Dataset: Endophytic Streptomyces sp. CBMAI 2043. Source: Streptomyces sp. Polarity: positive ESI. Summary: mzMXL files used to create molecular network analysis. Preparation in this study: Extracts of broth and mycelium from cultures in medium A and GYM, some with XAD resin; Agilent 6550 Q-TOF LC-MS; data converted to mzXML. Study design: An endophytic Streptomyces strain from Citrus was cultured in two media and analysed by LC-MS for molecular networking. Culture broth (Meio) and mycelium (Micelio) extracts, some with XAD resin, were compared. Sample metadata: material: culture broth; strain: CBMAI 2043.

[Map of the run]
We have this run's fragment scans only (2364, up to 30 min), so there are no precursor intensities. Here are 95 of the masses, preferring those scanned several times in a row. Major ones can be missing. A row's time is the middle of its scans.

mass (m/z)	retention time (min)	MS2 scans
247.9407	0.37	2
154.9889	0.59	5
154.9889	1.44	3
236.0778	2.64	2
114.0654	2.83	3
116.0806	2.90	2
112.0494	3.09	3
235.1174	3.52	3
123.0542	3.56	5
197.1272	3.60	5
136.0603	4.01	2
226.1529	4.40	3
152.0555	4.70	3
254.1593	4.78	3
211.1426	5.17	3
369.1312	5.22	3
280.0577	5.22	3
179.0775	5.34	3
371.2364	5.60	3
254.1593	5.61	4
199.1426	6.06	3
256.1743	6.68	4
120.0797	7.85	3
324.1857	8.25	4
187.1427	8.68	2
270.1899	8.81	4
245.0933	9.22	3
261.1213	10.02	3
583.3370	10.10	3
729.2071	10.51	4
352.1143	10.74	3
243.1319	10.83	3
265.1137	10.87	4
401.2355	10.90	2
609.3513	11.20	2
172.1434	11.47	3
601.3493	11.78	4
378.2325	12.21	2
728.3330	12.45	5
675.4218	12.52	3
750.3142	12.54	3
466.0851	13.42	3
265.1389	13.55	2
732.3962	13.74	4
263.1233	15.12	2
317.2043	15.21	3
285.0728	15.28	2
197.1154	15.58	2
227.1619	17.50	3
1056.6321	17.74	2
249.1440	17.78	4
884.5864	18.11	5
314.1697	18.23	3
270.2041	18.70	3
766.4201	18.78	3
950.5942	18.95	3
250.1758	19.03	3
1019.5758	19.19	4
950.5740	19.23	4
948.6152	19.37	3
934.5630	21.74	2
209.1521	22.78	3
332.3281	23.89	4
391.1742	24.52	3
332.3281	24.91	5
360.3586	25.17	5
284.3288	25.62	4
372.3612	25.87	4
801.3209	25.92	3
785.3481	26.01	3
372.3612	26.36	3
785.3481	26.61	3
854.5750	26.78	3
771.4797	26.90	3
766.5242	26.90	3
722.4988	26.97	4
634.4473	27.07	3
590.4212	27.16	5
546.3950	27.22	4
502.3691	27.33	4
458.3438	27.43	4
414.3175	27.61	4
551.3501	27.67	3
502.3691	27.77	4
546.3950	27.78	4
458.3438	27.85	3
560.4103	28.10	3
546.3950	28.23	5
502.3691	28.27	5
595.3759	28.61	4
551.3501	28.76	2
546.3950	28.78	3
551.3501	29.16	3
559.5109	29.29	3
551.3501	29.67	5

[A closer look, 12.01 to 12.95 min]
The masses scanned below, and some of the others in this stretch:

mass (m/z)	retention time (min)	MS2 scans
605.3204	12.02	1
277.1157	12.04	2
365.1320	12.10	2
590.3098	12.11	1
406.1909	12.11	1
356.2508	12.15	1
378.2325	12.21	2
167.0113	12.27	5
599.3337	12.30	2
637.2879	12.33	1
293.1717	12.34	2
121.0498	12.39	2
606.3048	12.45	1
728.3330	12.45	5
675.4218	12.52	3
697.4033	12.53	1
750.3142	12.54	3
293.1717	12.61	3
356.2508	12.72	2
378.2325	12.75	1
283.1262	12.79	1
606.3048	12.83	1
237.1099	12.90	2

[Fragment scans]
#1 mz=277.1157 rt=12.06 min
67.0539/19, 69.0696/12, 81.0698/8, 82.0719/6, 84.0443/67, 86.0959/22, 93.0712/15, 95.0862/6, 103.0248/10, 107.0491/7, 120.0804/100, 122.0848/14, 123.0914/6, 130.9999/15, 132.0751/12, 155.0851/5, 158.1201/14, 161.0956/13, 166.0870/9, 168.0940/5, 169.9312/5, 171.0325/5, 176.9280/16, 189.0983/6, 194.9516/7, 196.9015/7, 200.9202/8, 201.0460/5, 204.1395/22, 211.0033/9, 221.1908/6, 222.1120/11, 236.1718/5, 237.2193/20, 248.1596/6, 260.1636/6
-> Likely formula C14H16N2O4 ([M+H]+, ion C14H17N2O4+). Estimated probability 0.75. Likely class: Carboxylic acids and derivatives.
Peak assignments: 67.0539 = C5H7+; 69.0696 = C5H9+; 81.0698 = C6H9+; 84.0443 = C4H6NO+; 86.0959 = C5H12N+; 95.0862 = C7H11+; 107.0491 = C7H7O+; 120.0804 = C8H10N+; 123.0914 = C7H11N2+; 155.0851 = C12H11+; 161.0956 = C11H13O+; 166.0870 = C9H12NO2+; 222.1120 = C12H16NO3+

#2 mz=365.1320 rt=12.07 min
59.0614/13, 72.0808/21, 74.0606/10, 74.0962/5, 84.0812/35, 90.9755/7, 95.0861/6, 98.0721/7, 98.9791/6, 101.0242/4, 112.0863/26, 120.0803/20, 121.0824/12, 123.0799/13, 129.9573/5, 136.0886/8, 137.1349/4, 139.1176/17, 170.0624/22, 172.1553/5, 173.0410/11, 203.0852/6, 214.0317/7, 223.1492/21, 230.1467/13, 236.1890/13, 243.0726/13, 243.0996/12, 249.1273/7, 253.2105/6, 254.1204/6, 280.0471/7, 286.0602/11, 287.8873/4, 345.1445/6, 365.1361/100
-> Low-mass fragments fit 172.1553 C7H18N5+, 120.0803 C8H10N+, 112.0863 C5H10N3+, 101.0242 C4H5O3+, 95.0861 C7H11+, 84.0812 C5H10N+, 74.0962 C4H12N+, 74.0606 C3H8NO+, 72.0808 C4H10N+. Often a marker: 120.0803 (phenylalanine immonium), 84.0812 (lysine or pipecolate immonium); isomers are possible. No confident formula. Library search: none.

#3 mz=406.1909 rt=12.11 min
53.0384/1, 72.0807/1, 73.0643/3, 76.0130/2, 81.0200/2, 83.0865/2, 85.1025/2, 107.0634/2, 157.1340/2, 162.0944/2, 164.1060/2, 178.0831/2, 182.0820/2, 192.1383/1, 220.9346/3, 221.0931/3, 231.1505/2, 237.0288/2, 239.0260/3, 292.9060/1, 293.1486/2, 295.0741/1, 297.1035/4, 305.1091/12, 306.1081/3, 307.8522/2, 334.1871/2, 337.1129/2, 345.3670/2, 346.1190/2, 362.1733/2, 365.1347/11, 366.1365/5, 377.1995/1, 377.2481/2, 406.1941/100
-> Low-mass fragments fit 157.1340 C8H17N2O+, 83.0865 C6H11+, 72.0807 C4H10N+, 53.0384 C4H5+. No confident formula. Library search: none.

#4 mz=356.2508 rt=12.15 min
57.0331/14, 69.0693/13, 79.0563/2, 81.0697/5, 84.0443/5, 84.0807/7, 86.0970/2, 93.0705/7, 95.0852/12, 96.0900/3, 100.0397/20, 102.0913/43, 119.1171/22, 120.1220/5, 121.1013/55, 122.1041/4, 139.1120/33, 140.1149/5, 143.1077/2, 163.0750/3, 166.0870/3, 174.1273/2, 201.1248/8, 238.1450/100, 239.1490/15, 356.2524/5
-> Tentative composition C18H34N3O4+. Estimated probability 0.51.
Peak assignments: 57.0331 = C3H5O+; 69.0693 = C5H9+; 81.0697 = C6H9+; 84.0443 = C4H6NO+; 84.0807 = C5H10N+; 93.0705 = C7H9+; 95.0852 = C7H11+; 100.0397 = C4H6NO2+; 102.0913 = C5H12NO+; 119.1171 = C5H15N2O+; 121.1013 = C9H13+; 139.1120 = C9H15O+; 238.1450 = C13H20NO3+; 356.2524 = precursor

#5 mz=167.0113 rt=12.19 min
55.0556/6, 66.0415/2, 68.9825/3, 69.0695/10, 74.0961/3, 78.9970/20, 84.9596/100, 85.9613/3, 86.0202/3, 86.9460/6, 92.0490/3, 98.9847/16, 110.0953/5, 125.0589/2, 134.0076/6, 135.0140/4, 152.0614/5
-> Likely inorganic or metal-containing ion. A better scan would help confirm this. Estimated probability 0.78.

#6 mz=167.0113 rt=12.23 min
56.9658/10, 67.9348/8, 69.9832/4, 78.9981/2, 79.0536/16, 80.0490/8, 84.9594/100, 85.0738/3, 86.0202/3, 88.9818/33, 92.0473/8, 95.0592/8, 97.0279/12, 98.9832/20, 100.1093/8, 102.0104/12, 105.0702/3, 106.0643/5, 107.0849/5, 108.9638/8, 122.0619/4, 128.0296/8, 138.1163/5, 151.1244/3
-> Likely inorganic or metal-containing ion. A better scan would help confirm this. Estimated probability 0.78.

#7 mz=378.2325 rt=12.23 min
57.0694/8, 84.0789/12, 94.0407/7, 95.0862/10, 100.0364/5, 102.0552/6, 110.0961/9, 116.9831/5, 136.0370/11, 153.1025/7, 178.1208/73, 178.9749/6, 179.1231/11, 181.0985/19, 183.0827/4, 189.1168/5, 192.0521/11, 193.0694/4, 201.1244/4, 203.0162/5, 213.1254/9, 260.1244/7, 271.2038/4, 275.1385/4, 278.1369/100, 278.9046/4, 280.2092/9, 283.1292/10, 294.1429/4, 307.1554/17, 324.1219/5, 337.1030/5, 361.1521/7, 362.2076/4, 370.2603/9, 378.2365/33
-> Low-mass fragments fit 153.1025 C8H13N2O+, 110.0961 C7H12N+, 102.0552 C4H8NO2+, 95.0862 C7H11+, 57.0694 C4H9+. No confident formula. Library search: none.

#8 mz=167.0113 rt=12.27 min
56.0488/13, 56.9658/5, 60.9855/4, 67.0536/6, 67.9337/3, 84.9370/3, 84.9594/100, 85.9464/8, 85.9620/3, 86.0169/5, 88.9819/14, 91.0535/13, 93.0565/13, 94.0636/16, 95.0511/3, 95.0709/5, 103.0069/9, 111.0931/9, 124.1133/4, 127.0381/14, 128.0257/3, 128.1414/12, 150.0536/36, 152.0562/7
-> No confident formula. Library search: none.

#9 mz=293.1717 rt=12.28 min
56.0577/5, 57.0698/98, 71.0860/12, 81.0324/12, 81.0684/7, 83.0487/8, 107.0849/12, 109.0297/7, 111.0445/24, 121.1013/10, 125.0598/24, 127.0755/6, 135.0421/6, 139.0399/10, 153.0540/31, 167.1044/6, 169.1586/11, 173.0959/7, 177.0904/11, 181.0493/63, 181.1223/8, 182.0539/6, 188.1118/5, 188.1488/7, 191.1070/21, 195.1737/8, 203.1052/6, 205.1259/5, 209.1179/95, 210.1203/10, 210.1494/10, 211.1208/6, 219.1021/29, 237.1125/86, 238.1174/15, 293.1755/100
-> Tentative composition C17H25O4+. A better scan would help confirm this. Estimated probability 0.88.
Peak assignments: 57.0698 = C4H9+; 71.0860 = C5H11+; 83.0487 = C5H7O+; 107.0849 = C8H11+; 111.0445 = C6H7O2+; 121.1013 = C9H13+; 125.0598 = C7H9O2+; 127.0755 = C7H11O2+; 139.0399 = C7H7O3+; 153.0540 = C8H9O3+; 169.1586 = C11H21O+; 173.0959 = C12H13O+; 177.0904 = C11H13O2+; 181.0493 = C9H9O4+; 181.1223 = C11H17O2+; 191.1070 = C12H15O2+; 195.1737 = C13H23O+; 209.1179 = C12H17O3+; 219.1021 = C13H15O3+; 237.1125 = C13H17O4+; 293.1755 = precursor

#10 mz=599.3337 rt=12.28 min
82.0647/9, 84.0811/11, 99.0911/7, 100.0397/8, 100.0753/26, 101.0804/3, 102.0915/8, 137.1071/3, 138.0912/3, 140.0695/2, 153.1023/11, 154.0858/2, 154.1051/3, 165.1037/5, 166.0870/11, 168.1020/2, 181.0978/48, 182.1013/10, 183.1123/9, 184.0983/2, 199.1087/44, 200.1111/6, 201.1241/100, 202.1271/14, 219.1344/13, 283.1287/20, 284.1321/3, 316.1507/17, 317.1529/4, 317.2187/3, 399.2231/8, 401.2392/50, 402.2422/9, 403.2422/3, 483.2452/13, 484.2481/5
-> Likely formula C27H46N6O9 ([M+H]+, ion C27H47N6O9+). Estimated probability 0.86. Likely class: Macrolactams.
Peak assignments: 82.0647 = C5H8N+; 84.0811 = C5H10N+; 99.0911 = C5H11N2+; 100.0397 = C4H6NO2+; 100.0753 = C5H10NO+; 102.0915 = C5H12NO+; 153.1023 = C8H13N2O+; 166.0870 = C9H12NO2+; 181.0978 = C9H13N2O2+; 183.1123 = C9H15N2O2+; 199.1087 = C9H15N2O3+; 201.1241 = C9H17N2O3+; 219.1344 = C9H19N2O4+; 283.1287 = C13H19N2O5+; 316.1507 = C13H22N3O6+; 399.2231 = C18H31N4O6+; 401.2392 = C18H33N4O6+; 483.2452 = C22H35N4O8+
Structure candidates for C27H46N6O9 [M+H]+, most likely first: O=C1CCC(=O)N(O)CCCCCNC(=O)CCC(=O)N(O)CCCCCNC(=O)CCC(=O)N(O)CCCC=CN1 (in silico) (0.15); not listed (0.85)

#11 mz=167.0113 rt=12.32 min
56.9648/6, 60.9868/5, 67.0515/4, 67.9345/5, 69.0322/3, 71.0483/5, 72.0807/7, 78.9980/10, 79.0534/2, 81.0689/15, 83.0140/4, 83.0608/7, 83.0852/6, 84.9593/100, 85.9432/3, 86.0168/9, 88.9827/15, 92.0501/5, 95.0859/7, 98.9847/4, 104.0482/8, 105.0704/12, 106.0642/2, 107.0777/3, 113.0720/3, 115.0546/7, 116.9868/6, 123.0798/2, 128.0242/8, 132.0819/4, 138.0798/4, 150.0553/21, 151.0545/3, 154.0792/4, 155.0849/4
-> No confident formula. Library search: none.

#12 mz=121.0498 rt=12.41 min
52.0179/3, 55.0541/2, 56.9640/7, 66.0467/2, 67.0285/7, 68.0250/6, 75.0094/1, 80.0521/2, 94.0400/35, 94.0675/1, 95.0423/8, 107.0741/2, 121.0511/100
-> [M+H]+ of C5H4N4; best candidate, uncertain: Purine, c1ncc2nc[nH]c2n1. Estimated probability 0.70.
Peak assignments: 52.0179 = C3H2N+; 67.0285 = C3H3N2+; 94.0400 = C4H4N3+; 121.0511 = precursor
Structure candidates for C5H4N4 [M+H]+, most likely first: Purine, c1ncc2nc[nH]c2n1 (0.70); 2,4,7,8-tetrazabicyclo[4.2.1]nona-1(8),2,4,6(9)-tetraene, C1=NC=Nc2cc1[nH]n2 (0.03); not listed (0.27)

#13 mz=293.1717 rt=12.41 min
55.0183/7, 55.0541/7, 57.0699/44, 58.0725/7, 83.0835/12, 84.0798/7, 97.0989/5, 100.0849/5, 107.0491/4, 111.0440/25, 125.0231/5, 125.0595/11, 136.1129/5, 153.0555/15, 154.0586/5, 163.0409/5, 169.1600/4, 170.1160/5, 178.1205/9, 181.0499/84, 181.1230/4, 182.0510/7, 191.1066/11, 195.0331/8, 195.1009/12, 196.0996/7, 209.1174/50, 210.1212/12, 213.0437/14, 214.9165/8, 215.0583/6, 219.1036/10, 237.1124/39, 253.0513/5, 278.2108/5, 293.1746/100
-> Tentative composition C17H25O4+. A better scan would help confirm this. Estimated probability 0.87.
Peak assignments: 55.0183 = C3H3O+; 55.0541 = C4H7+; 57.0699 = C4H9+; 107.0491 = C7H7O+; 111.0440 = C6H7O2+; 125.0231 = C6H5O3+; 125.0595 = C7H9O2+; 153.0555 = C8H9O3+; 181.0499 = C9H9O4+; 181.1230 = C11H17O2+; 191.1066 = C12H15O2+; 195.1009 = C11H15O3+; 209.1174 = C12H17O3+; 237.1124 = C13H17O4+; 293.1746 = precursor

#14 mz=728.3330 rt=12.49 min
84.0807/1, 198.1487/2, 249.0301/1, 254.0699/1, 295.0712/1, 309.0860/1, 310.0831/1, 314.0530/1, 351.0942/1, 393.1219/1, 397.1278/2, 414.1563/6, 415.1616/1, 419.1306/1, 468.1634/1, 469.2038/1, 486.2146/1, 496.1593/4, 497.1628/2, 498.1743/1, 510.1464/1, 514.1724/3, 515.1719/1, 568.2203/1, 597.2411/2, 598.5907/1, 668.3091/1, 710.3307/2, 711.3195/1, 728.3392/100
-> Mass differences fit H2O to 710.3307. Low-mass fragments fit 84.0807 C5H10N+. No confident formula. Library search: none.

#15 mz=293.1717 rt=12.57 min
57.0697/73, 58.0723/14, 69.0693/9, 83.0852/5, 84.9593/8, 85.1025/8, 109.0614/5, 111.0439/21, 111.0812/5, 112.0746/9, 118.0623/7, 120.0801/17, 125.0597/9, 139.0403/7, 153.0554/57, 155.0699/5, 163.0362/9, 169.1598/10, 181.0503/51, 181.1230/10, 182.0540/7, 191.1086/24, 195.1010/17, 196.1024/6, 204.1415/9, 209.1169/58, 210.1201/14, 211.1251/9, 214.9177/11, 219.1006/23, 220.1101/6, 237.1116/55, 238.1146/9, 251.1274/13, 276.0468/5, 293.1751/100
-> Mass differences fit C3H6 to 251.1274, C4H8 to 237.1116. Low-mass fragments fit 169.1598 C11H21O+, 120.0801 C8H10N+, 111.0812 C7H11O+, 83.0852 C6H11+, 69.0693 C5H9+, 57.0697 C4H9+. Often a marker: 120.0801 (phenylalanine immonium); isomers are possible. No confident formula. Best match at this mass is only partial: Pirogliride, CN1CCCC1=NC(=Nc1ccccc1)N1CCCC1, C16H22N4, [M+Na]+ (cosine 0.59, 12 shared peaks).

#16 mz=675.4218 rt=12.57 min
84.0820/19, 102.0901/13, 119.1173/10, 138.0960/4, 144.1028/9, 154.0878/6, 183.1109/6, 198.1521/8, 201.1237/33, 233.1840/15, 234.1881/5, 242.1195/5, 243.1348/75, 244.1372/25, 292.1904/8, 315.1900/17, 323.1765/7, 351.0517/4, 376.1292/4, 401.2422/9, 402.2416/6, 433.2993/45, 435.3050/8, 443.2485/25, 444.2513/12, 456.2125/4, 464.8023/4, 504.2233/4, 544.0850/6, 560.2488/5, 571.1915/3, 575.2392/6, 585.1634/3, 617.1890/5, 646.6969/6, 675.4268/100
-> Low-mass fragments fit 144.1028 C7H14NO2+, 119.1173 C5H15N2O+. No confident formula. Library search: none.

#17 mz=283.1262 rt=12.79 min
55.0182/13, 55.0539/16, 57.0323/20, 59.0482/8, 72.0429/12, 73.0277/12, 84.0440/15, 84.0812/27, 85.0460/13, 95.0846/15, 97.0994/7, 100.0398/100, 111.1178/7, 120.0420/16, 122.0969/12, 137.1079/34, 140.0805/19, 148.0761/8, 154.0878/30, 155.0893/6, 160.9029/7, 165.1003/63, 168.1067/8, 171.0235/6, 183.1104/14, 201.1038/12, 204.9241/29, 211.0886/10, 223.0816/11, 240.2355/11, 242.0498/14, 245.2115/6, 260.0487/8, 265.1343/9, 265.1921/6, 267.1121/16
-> Tentative composition C13H19N2O5+. Estimated probability 0.59.
Peak assignments: 55.0182 = C3H3O+; 55.0539 = C4H7+; 73.0277 = C3H5O2+; 84.0440 = C4H6NO+; 84.0812 = C5H10N+; 100.0398 = C4H6NO2+; 111.1178 = C8H15+; 122.0969 = C8H12N+; 137.1079 = C8H13N2+; 148.0761 = C9H10NO+

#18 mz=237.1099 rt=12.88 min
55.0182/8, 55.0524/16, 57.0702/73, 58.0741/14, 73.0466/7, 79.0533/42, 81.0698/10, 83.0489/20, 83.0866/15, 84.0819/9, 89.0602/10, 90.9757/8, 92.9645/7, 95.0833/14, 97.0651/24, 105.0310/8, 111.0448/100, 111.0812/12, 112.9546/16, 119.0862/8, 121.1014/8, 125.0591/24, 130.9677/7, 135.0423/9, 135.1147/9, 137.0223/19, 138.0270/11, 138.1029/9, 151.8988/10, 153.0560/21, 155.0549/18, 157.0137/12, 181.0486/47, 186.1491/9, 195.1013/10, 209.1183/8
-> Ion formula C13H17O4+; adduct and structure open. Estimated probability 0.97.
Peak assignments: 55.0182 = C3H3O+; 57.0702 = C4H9+; 81.0698 = C6H9+; 83.0489 = C5H7O+; 83.0866 = C6H11+; 89.0602 = C4H9O2+; 97.0651 = C6H9O+; 111.0448 = C6H7O2+; 111.0812 = C7H11O+; 119.0862 = C9H11+; 121.1014 = C9H13+; 125.0591 = C7H9O2+; 195.1013 = C11H15O3+; 209.1183 = C12H17O3+
Structure candidates for C13H16O4 [M+H]+, most likely first: COc1cc2c(cc1OC)C(=O)CC(C)(C)O2 (0.18); 2-ethyl-5,7-dimethoxy-2,3-dihydrochromen-4-one, CCC1CC(=O)c2c(OC)cc(OC)cc2O1 (0.05); not listed (0.77)

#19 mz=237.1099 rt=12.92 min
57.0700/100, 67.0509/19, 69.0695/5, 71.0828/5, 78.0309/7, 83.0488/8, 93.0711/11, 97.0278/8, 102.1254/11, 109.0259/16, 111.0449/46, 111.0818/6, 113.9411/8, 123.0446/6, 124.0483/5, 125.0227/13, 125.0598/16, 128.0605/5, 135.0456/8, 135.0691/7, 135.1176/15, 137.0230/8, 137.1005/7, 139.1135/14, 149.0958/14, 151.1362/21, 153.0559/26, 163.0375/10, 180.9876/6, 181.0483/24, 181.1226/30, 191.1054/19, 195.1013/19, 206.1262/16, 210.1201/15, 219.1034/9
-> Ion formula C13H17O4+; adduct and structure open. Estimated probability 0.98.
Peak assignments: 57.0700 = C4H9+; 69.0695 = C5H9+; 83.0488 = C5H7O+; 97.0278 = C5H5O2+; 111.0449 = C6H7O2+; 123.0446 = C7H7O2+; 125.0227 = C6H5O3+; 125.0598 = C7H9O2+; 135.1176 = C10H15+; 137.0230 = C7H5O3+; 149.0958 = C10H13O+; 181.1226 = C11H17O2+; 195.1013 = C11H15O3+

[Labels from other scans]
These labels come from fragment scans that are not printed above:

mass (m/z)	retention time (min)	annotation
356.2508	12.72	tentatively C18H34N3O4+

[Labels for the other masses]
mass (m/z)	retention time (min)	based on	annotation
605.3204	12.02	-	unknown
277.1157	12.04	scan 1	probably C14H16N2O4 [M+H]+
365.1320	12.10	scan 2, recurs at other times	unknown (perhaps background, or a peak's tail)
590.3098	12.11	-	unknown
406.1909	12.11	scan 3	unknown
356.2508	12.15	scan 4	tentatively C18H34N3O4+
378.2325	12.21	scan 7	unknown
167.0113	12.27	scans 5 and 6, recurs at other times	probably an inorganic or metal-containing ion (perhaps background, or a peak's tail)
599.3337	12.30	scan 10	probably C27H46N6O9 [M+H]+
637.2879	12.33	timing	probably [M+K]+ of the molecule that gives 599.3337 (C27H46N6O9)
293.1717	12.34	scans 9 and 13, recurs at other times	tentatively C17H25O4+ (perhaps background, or a peak's tail)
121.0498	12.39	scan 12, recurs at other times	tentatively Purine, C5H4N4 [M+H]+ (perhaps background, or a peak's tail)
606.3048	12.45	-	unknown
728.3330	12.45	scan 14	unknown
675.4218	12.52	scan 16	unknown
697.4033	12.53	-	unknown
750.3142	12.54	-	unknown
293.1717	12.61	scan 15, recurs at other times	unknown (perhaps background, or a peak's tail)
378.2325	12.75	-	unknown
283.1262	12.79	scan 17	tentatively C13H19N2O5+
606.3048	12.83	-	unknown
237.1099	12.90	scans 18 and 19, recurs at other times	C13H17O4+ (perhaps background, or a peak's tail)

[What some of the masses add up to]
- At 12.30 min, 2 masses probably come from one molecule, C27H46N6O9: 599.3337 [M+H]+ and 637.2879 [M+K]+.